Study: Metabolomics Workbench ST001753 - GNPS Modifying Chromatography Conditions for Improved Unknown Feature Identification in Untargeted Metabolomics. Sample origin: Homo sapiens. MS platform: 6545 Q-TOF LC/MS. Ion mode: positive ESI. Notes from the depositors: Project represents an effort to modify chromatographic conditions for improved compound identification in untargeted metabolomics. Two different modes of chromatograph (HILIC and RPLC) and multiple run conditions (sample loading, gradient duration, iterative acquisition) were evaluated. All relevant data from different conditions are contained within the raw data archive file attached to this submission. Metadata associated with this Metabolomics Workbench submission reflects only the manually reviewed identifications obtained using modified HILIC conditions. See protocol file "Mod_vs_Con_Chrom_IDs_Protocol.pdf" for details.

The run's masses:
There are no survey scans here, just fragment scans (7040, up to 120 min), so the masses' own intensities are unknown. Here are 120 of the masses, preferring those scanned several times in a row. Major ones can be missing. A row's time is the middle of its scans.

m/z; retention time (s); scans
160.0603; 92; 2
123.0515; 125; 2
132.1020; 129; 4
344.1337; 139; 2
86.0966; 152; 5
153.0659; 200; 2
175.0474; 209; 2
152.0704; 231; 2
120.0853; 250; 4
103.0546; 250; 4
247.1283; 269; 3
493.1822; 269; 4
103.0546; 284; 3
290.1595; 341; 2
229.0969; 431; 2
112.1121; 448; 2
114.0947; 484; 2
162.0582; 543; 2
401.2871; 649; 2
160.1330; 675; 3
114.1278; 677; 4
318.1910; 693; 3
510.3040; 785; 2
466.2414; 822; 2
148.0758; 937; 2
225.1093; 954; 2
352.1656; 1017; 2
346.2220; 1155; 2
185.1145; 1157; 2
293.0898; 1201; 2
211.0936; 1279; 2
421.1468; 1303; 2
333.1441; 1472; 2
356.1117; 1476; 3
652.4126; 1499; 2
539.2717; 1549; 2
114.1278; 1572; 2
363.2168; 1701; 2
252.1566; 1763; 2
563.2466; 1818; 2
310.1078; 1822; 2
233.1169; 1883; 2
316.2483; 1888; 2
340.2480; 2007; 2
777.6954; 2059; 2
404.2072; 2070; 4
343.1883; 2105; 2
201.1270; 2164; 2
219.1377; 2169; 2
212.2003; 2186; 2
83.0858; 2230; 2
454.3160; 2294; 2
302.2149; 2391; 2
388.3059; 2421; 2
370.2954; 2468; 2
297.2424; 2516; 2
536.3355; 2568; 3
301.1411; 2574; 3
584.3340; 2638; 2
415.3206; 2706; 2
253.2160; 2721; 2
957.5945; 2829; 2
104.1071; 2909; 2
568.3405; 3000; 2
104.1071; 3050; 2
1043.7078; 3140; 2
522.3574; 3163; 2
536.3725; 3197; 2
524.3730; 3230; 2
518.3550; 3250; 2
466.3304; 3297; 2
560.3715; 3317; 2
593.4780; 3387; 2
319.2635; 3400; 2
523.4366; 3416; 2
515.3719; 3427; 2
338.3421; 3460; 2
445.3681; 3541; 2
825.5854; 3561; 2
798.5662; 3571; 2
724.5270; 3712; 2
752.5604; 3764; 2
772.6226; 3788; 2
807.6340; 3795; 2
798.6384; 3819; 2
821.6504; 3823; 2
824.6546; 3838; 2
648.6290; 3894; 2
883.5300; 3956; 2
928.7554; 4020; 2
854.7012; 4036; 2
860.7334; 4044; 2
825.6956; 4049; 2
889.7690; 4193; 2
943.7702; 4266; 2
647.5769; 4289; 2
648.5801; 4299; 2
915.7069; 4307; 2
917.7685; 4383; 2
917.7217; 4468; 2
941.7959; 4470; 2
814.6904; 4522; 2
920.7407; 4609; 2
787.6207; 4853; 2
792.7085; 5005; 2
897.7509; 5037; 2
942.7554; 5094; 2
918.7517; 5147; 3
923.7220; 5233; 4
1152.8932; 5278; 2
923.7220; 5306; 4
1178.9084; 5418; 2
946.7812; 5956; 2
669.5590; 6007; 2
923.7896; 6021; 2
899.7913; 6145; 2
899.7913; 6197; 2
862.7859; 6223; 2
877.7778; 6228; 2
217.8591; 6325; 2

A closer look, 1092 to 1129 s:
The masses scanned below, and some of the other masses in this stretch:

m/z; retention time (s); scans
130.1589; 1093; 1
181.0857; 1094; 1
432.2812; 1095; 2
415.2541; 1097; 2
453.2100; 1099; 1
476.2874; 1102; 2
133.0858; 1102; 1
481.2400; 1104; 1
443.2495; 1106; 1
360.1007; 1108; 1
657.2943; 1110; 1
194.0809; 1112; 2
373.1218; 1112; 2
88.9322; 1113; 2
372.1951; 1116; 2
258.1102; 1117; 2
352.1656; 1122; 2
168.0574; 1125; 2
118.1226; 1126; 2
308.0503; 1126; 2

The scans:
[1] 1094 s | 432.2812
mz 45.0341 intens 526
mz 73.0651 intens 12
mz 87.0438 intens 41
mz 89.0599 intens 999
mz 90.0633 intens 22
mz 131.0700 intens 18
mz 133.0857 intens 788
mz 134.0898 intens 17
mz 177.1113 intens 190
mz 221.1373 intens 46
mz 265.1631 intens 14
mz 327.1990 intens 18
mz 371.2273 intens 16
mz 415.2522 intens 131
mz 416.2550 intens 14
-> Likely Nonaethylene glycol, OCCOCCOCCOCCOCCOCCOCCOCCOCCO (C18H38O10, [M+NH4]+). Confidence 0.86. Class: Organooxygen compounds.
Structure candidates for C18H38O10 [M+NH4]+, most likely first:
  Nonaethylene glycol, OCCOCCOCCOCCOCCOCCOCCOCCOCCO, p=0.86
  something else, p=0.14
Assigned peaks:
  45.0341: C2H5O+
  87.0438: C4H7O2+
  89.0599: C4H9O2+
  133.0857: C6H13O3+
  177.1113: C8H17O4+
  221.1373: C10H21O5+
  415.2522: C18H39O10+ (loss of NH3)

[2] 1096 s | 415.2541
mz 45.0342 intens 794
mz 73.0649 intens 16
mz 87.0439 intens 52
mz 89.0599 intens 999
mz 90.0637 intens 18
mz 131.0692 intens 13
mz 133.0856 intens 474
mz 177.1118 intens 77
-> Comes out with scan 1, and the two masses fit one molecule, C18H38O10, as [M+NH4]+ there and [M+H]+ here. Tentatively Nonaethylene glycol, OCCOCCOCCOCCOCCOCCOCCOCCOCCO or a related isomer (C18H38O10, [M+H]+). Confidence 0.65. Class: Organooxygen compounds.
Structure candidates for C18H38O10 [M+H]+, most likely first:
  Nonaethylene glycol, OCCOCCOCCOCCOCCOCCOCCOCCOCCO, p=0.36
  something else, p=0.64
Assigned peaks:
  45.0342: C2H5O+
  87.0439: C4H7O2+
  89.0599: C4H9O2+
  133.0856: C6H13O3+
  177.1118: C8H17O4+

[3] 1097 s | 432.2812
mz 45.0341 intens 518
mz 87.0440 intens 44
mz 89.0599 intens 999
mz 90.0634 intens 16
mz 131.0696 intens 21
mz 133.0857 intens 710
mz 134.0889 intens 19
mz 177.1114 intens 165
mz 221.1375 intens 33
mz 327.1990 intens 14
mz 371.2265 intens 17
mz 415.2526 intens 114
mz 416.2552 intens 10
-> Likely Nonaethylene glycol, OCCOCCOCCOCCOCCOCCOCCOCCOCCO (C18H38O10, [M+NH4]+). Confidence 0.86. Class: Organooxygen compounds.
Structure candidates for C18H38O10 [M+NH4]+, most likely first:
  Nonaethylene glycol, OCCOCCOCCOCCOCCOCCOCCOCCOCCO, p=0.86
  something else, p=0.14
Assigned peaks:
  45.0341: C2H5O+
  87.0440: C4H7O2+
  89.0599: C4H9O2+
  133.0857: C6H13O3+
  177.1114: C8H17O4+
  415.2526: C18H39O10+ (loss of NH3)

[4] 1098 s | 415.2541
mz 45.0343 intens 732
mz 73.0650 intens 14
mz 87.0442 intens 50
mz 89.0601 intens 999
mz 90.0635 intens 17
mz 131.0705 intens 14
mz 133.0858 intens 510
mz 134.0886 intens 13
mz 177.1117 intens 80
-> Appears at about the same time as scan 1, and together they fit one molecule, C18H38O10, as [M+NH4]+ there and [M+H]+ here. Tentatively Nonaethylene glycol, OCCOCCOCCOCCOCCOCCOCCOCCOCCO or a related isomer (C18H38O10, [M+H]+). Confidence 0.65. Class: Organooxygen compounds.
Structure candidates for C18H38O10 [M+H]+, most likely first:
  Nonaethylene glycol, OCCOCCOCCOCCOCCOCCOCCOCCOCCO, p=0.36
  something else, p=0.64
Assigned peaks:
  45.0343: C2H5O+
  87.0442: C4H7O2+
  89.0601: C4H9O2+
  133.0858: C6H13O3+
  177.1117: C8H17O4+

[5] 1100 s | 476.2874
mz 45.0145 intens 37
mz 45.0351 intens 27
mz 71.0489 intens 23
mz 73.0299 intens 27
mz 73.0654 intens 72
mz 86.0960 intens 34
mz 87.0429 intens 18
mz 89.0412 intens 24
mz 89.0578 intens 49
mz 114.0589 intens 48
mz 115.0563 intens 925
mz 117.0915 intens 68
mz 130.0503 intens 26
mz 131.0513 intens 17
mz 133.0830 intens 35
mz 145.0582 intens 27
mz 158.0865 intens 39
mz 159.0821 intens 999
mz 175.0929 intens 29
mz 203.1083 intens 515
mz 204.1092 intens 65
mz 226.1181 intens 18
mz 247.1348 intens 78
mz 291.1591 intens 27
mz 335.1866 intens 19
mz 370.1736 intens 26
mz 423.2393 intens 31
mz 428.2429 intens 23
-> Small ions: 117.0915 C6H13O2+, 73.0654 C4H9O+. Formula: undetermined. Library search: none.

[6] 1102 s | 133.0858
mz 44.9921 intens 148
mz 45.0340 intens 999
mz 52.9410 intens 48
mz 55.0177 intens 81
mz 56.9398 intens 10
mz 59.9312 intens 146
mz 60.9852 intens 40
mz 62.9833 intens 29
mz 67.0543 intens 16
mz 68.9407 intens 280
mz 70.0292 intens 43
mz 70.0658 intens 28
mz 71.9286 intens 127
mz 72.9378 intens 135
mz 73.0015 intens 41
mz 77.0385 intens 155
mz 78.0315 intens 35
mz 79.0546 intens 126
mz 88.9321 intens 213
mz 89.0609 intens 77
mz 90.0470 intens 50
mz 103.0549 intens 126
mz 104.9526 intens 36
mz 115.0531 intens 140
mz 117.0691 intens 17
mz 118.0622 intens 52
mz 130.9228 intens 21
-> C6H13O3+; most likely C6H12O3 as [M+H]+. No structure assigned.

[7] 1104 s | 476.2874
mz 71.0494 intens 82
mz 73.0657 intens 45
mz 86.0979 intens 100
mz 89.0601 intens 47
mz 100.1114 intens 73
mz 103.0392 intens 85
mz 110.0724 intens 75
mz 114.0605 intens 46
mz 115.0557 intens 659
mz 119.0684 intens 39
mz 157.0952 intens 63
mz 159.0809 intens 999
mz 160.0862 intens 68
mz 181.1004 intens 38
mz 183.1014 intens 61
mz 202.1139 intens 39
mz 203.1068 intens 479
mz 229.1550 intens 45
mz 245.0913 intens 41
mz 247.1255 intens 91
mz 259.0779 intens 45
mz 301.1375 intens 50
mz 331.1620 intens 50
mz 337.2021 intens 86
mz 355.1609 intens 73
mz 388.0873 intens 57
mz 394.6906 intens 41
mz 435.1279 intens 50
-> Small ions: 103.0392 C4H7O3+, 100.1114 C6H14N+, 71.0494 C4H7O+. Formula: undetermined. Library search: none.

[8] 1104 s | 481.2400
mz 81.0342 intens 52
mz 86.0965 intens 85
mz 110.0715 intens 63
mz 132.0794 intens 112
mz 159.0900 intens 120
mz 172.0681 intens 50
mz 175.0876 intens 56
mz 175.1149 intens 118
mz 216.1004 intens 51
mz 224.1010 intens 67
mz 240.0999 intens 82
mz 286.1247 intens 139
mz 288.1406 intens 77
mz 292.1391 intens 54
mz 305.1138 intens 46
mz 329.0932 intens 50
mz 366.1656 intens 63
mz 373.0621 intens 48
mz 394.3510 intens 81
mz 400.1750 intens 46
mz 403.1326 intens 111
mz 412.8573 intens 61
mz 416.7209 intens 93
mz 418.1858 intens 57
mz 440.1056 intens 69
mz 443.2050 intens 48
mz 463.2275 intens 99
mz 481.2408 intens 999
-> Neutral losses: H2O to 463.2275. Small ions: 86.0965 C5H12N+. Formula: undetermined. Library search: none.

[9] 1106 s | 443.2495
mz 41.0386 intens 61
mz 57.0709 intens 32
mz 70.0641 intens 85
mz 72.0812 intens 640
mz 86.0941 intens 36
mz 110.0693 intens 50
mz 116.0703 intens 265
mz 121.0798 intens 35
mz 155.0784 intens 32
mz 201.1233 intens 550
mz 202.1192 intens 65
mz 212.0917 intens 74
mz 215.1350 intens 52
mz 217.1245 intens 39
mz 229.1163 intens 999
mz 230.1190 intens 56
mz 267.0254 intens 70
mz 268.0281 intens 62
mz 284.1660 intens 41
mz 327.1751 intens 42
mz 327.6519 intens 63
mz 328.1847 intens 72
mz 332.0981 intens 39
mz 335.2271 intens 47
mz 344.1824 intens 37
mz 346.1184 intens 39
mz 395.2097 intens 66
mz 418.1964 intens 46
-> Small ions: 116.0703 C5H10NO2+, 72.0812 C4H10N+, 41.0386 C3H5+. Formula: undetermined. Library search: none.

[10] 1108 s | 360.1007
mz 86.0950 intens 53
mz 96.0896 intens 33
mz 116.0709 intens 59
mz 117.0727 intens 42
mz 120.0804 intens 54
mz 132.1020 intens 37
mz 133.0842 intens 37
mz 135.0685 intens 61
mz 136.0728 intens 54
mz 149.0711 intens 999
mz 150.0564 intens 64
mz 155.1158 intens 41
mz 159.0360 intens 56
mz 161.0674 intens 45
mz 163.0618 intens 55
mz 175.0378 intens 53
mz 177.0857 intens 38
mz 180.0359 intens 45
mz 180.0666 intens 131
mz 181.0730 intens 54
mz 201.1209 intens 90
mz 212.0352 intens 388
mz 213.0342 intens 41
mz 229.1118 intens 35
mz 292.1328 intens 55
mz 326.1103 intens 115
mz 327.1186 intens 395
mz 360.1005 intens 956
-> Small ions: 120.0804 C8H10N+, 116.0709 C5H10NO2+. Formula: undetermined. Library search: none.

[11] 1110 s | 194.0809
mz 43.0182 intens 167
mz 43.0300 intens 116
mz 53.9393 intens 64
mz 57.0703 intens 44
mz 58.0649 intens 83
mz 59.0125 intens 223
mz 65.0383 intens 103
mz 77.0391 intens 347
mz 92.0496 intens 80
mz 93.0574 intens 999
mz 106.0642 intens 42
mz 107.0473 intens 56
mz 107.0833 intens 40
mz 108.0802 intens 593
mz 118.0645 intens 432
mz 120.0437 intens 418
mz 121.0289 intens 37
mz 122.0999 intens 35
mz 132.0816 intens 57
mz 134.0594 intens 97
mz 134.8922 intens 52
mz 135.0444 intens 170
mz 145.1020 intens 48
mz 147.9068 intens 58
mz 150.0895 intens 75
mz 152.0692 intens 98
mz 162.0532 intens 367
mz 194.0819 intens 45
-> Tentatively methyl 4-acetamidobenzoate, COC(=O)c1ccc(NC(C)=O)cc1 (C10H11NO3, [M+H]+). Confidence 0.67. Class: Benzene and substituted derivatives.
Structure candidates for C10H11NO3 [M+H]+, most likely first:
  methyl 4-acetamidobenzoate, COC(=O)c1ccc(NC(C)=O)cc1, p=0.67
  something else, p=0.33
Assigned peaks:
  43.0182: C2H3O+
  57.0703: C4H9+
  58.0649: C3H8N+
  59.0125: C2H3O2+
  65.0383: C5H5+
  77.0391: C6H5+
  92.0496: C6H6N+
  93.0574: C6H7N+•
  106.0642: C7H8N+ (loss of C3H4O3)
  108.0802: C7H10N+ (loss of C3H2O3)
  118.0645: C8H8N+ (loss of C2H4O3)
  120.0437: C7H6NO+ (loss of C3H6O2)
  134.0594: C8H8NO+ (loss of C2H4O2)
  135.0444: C8H7O2+ (loss of C2H5NO)
  194.0819: C10H12NO3+ (precursor)

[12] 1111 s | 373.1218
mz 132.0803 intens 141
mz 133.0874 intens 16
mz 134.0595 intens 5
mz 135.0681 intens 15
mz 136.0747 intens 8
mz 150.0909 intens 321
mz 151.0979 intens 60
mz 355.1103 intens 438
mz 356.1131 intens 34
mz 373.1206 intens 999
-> Likely Hydroxypioglitazone, CC(O)c1ccc(CCOc2ccc(CC3SC(=O)NC3=O)cc2)nc1 (C19H20N2O4S, [M+H]+). Confidence 0.84. Class: Phenol ethers.
Structure candidates for C19H20N2O4S [M+H]+, most likely first:
  Hydroxypioglitazone, CC(O)c1ccc(CCOc2ccc(CC3SC(=O)NC3=O)cc2)nc1, p=0.84
  CCc1ccc(C(O)COc2ccc(CC3SC(=O)NC3=O)cc2)nc1, p=0.06
  something else, p=0.10
Assigned peaks:
  132.0803: C9H10N+
  150.0909: C9H12NO+
  151.0979: C9H13NO+•
  355.1103: C19H19N2O3S+ (loss of H2O)
  373.1206: C19H21N2O4S+ (precursor)

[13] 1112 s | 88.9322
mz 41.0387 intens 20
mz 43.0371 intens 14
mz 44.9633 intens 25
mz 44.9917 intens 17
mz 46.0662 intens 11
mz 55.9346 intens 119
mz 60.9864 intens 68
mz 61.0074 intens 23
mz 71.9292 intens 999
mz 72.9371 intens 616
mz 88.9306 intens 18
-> Reads as inorganic or metal-containing ion. Confidence 0.80.

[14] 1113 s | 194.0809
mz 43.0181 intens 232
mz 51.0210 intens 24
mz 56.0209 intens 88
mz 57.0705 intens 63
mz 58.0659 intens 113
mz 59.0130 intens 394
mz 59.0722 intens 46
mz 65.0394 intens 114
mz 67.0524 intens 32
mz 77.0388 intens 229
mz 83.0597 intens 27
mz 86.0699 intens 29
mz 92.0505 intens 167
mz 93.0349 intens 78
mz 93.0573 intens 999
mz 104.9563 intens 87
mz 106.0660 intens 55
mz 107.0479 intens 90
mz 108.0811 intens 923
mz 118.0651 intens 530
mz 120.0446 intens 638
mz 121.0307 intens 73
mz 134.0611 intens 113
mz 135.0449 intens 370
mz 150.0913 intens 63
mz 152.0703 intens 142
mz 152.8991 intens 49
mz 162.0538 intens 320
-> Tentatively methyl 4-acetamidobenzoate, COC(=O)c1ccc(NC(C)=O)cc1 (C10H11NO3, [M+H]+). Confidence 0.68. Class: Benzene and substituted derivatives.
Structure candidates for C10H11NO3 [M+H]+, most likely first:
  methyl 4-acetamidobenzoate, COC(=O)c1ccc(NC(C)=O)cc1, p=0.68
  something else, p=0.32
Assigned peaks:
  43.0181: C2H3O+
  57.0705: C4H9+
  58.0659: C3H8N+
  59.0130: C2H3O2+
  65.0394: C5H5+
  77.0388: C6H5+
  93.0573: C6H7N+•
  108.0811: C7H10N+ (loss of C3H2O3)
  118.0651: C8H8N+ (loss of C2H4O3)
  120.0446: C7H6NO+ (loss of C3H6O2)
  150.0913: C9H12NO+ (loss of CO2)
  152.0703: C8H10NO2+ (loss of C2H2O)
  162.0538: C9H8NO2+ (loss of CH4O)

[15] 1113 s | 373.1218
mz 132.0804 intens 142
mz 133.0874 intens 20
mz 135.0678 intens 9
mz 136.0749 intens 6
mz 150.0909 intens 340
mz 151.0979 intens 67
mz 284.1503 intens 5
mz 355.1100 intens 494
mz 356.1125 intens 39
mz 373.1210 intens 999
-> Likely Hydroxypioglitazone, CC(O)c1ccc(CCOc2ccc(CC3SC(=O)NC3=O)cc2)nc1 (C19H20N2O4S, [M+H]+). Confidence 0.84. Class: Phenol ethers.
Structure candidates for C19H20N2O4S [M+H]+, most likely first:
  Hydroxypioglitazone, CC(O)c1ccc(CCOc2ccc(CC3SC(=O)NC3=O)cc2)nc1, p=0.84
  CCc1ccc(C(O)COc2ccc(CC3SC(=O)NC3=O)cc2)nc1, p=0.06
  something else, p=0.10
Assigned peaks:
  132.0804: C9H10N+
  150.0909: C9H12NO+
  151.0979: C9H13NO+•
  355.1100: C19H19N2O3S+ (loss of H2O)
  373.1210: C19H21N2O4S+ (precursor)

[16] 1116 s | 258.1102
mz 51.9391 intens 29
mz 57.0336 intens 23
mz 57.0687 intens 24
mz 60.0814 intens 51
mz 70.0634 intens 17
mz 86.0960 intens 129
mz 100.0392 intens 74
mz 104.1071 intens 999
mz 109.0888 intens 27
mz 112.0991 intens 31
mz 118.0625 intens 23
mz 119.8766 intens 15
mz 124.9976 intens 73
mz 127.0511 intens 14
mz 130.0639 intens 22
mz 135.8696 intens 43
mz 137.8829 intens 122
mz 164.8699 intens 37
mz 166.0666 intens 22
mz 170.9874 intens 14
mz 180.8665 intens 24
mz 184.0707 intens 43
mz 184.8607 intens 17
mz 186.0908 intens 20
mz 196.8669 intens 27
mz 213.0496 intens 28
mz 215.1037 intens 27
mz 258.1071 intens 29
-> Small ions: 104.1071 C5H14NO+, 100.0392 C4H6NO2+, 86.0960 C5H12N+, 60.0814 C3H10N+. Candidate ion formulas, none certain: C8H21NO6P+ 0.38. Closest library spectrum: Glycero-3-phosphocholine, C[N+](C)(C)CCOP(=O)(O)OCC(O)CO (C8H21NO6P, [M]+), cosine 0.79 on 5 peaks; too weak to name it.

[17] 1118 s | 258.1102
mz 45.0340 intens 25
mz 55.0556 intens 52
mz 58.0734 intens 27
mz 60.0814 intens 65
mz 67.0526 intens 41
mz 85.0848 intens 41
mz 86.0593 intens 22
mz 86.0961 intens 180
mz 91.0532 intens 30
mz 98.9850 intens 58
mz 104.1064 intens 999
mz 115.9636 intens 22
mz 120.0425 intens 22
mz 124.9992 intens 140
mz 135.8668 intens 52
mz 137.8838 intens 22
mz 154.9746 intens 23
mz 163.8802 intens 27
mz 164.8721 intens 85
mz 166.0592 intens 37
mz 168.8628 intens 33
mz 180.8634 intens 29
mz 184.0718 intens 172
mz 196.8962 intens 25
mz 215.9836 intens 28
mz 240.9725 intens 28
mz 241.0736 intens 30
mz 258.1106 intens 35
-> Tentative composition C8H21NO6P+. This spectrum alone may not be enough to confirm it. Confidence 0.67.
Assigned peaks:
  60.0814: C3H10N+
  86.0961: C5H12N+
  104.1064: C5H14NO+
  124.9992: C2H6O4P+
  258.1106: C8H21NO6P+ (precursor)

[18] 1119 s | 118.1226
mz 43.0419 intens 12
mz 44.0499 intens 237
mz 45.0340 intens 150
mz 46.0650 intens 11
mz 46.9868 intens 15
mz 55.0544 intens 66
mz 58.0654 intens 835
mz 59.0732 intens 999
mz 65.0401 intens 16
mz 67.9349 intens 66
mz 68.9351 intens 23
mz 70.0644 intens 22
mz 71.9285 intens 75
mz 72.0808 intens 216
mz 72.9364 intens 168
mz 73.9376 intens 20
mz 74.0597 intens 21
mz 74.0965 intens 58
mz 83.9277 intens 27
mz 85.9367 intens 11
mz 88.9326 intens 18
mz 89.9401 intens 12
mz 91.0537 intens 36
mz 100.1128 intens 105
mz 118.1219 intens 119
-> Likely N,N-Diethylethanolamine, CCN(CC)CCO (C6H15NO, [M+H]+). Confidence 0.78. Class: Organonitrogen compounds.
Structure candidates for C6H15NO [M+H]+, most likely first:
  N,N-Diethylethanolamine, CCN(CC)CCO, p=0.78
  something else, p=0.22
Assigned peaks:
  44.0499: C2H6N+ (loss of C4H10O)
  45.0340: C2H5O+ (loss of C4H11N)
  55.0544: C4H7+
  58.0654: C3H8N+ (loss of C3H8O)
  72.0808: C4H10N+ (loss of C2H6O)
  74.0965: C4H12N+ (loss of C2H4O)
  100.1128: C6H14N+ (loss of H2O)
  118.1219: C6H16NO+ (precursor)

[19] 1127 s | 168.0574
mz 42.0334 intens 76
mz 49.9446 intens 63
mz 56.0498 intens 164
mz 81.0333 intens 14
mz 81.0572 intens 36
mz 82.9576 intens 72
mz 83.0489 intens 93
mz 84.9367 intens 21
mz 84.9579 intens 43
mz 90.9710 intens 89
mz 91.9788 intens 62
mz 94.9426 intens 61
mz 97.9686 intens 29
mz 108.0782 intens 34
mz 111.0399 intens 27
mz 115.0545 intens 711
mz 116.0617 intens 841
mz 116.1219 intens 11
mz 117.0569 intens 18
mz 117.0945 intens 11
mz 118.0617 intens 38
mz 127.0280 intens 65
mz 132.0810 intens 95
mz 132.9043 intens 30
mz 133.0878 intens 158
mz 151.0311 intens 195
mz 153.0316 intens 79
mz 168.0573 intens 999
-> C9H11ClN+; most likely C9H10ClN as [M+H]+. No structure assigned. Confidence 0.72.
Assigned peaks:
  42.0334: C2H4N+
  56.0498: C3H6N+
  116.0617: C9H8+•
  132.0810: C9H10N+ (loss of HCl)
  151.0311: C9H8Cl+ (loss of NH3)
  168.0573: C9H11ClN+ (precursor)

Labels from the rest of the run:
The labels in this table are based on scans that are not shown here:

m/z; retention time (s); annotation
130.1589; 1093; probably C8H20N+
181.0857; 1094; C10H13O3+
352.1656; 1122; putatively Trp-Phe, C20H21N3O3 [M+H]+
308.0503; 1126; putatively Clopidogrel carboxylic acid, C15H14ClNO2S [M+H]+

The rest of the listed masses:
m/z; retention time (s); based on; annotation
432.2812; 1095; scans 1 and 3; likely Nonaethylene glycol, C18H38O10 [M+NH4]+, usually a lab contaminant
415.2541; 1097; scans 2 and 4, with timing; probably [M+H]+ of the molecule that gives 432.2812 (likely Nonaethylene glycol), usually a lab contaminant
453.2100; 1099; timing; probably [M+K]+ of the molecule that gives 432.2812 (likely Nonaethylene glycol), usually a lab contaminant
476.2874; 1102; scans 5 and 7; not assigned
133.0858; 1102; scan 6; probably C6H12O3 [M+H]+
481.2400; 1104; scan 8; not assigned
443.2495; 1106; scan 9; not assigned
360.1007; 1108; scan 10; not assigned
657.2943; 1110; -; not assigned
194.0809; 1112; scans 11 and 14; tentatively methyl 4-acetamidobenzoate, C10H11NO3 [M+H]+
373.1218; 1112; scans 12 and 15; likely Hydroxypioglitazone, C19H20N2O4S [M+H]+
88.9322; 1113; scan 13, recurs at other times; probably an inorganic or metal-containing ion (perhaps background, or a peak's tail)
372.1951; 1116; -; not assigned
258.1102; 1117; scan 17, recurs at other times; tentatively C8H21NO6P+ (perhaps background, or a peak's tail)
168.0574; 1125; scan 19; probably C9H10ClN [M+H]+
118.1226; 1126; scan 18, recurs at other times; likely N,N-Diethylethanolamine, C6H15NO [M+H]+, usually a lab contaminant (perhaps background, or a peak's tail)

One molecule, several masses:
- At 1095 s, 3 masses probably come from one molecule, likely Nonaethylene glycol (C18H38O10), usually a lab contaminant: 432.2812 [M+NH4]+, 415.2541 [M+H]+ and 453.2100 [M+K]+.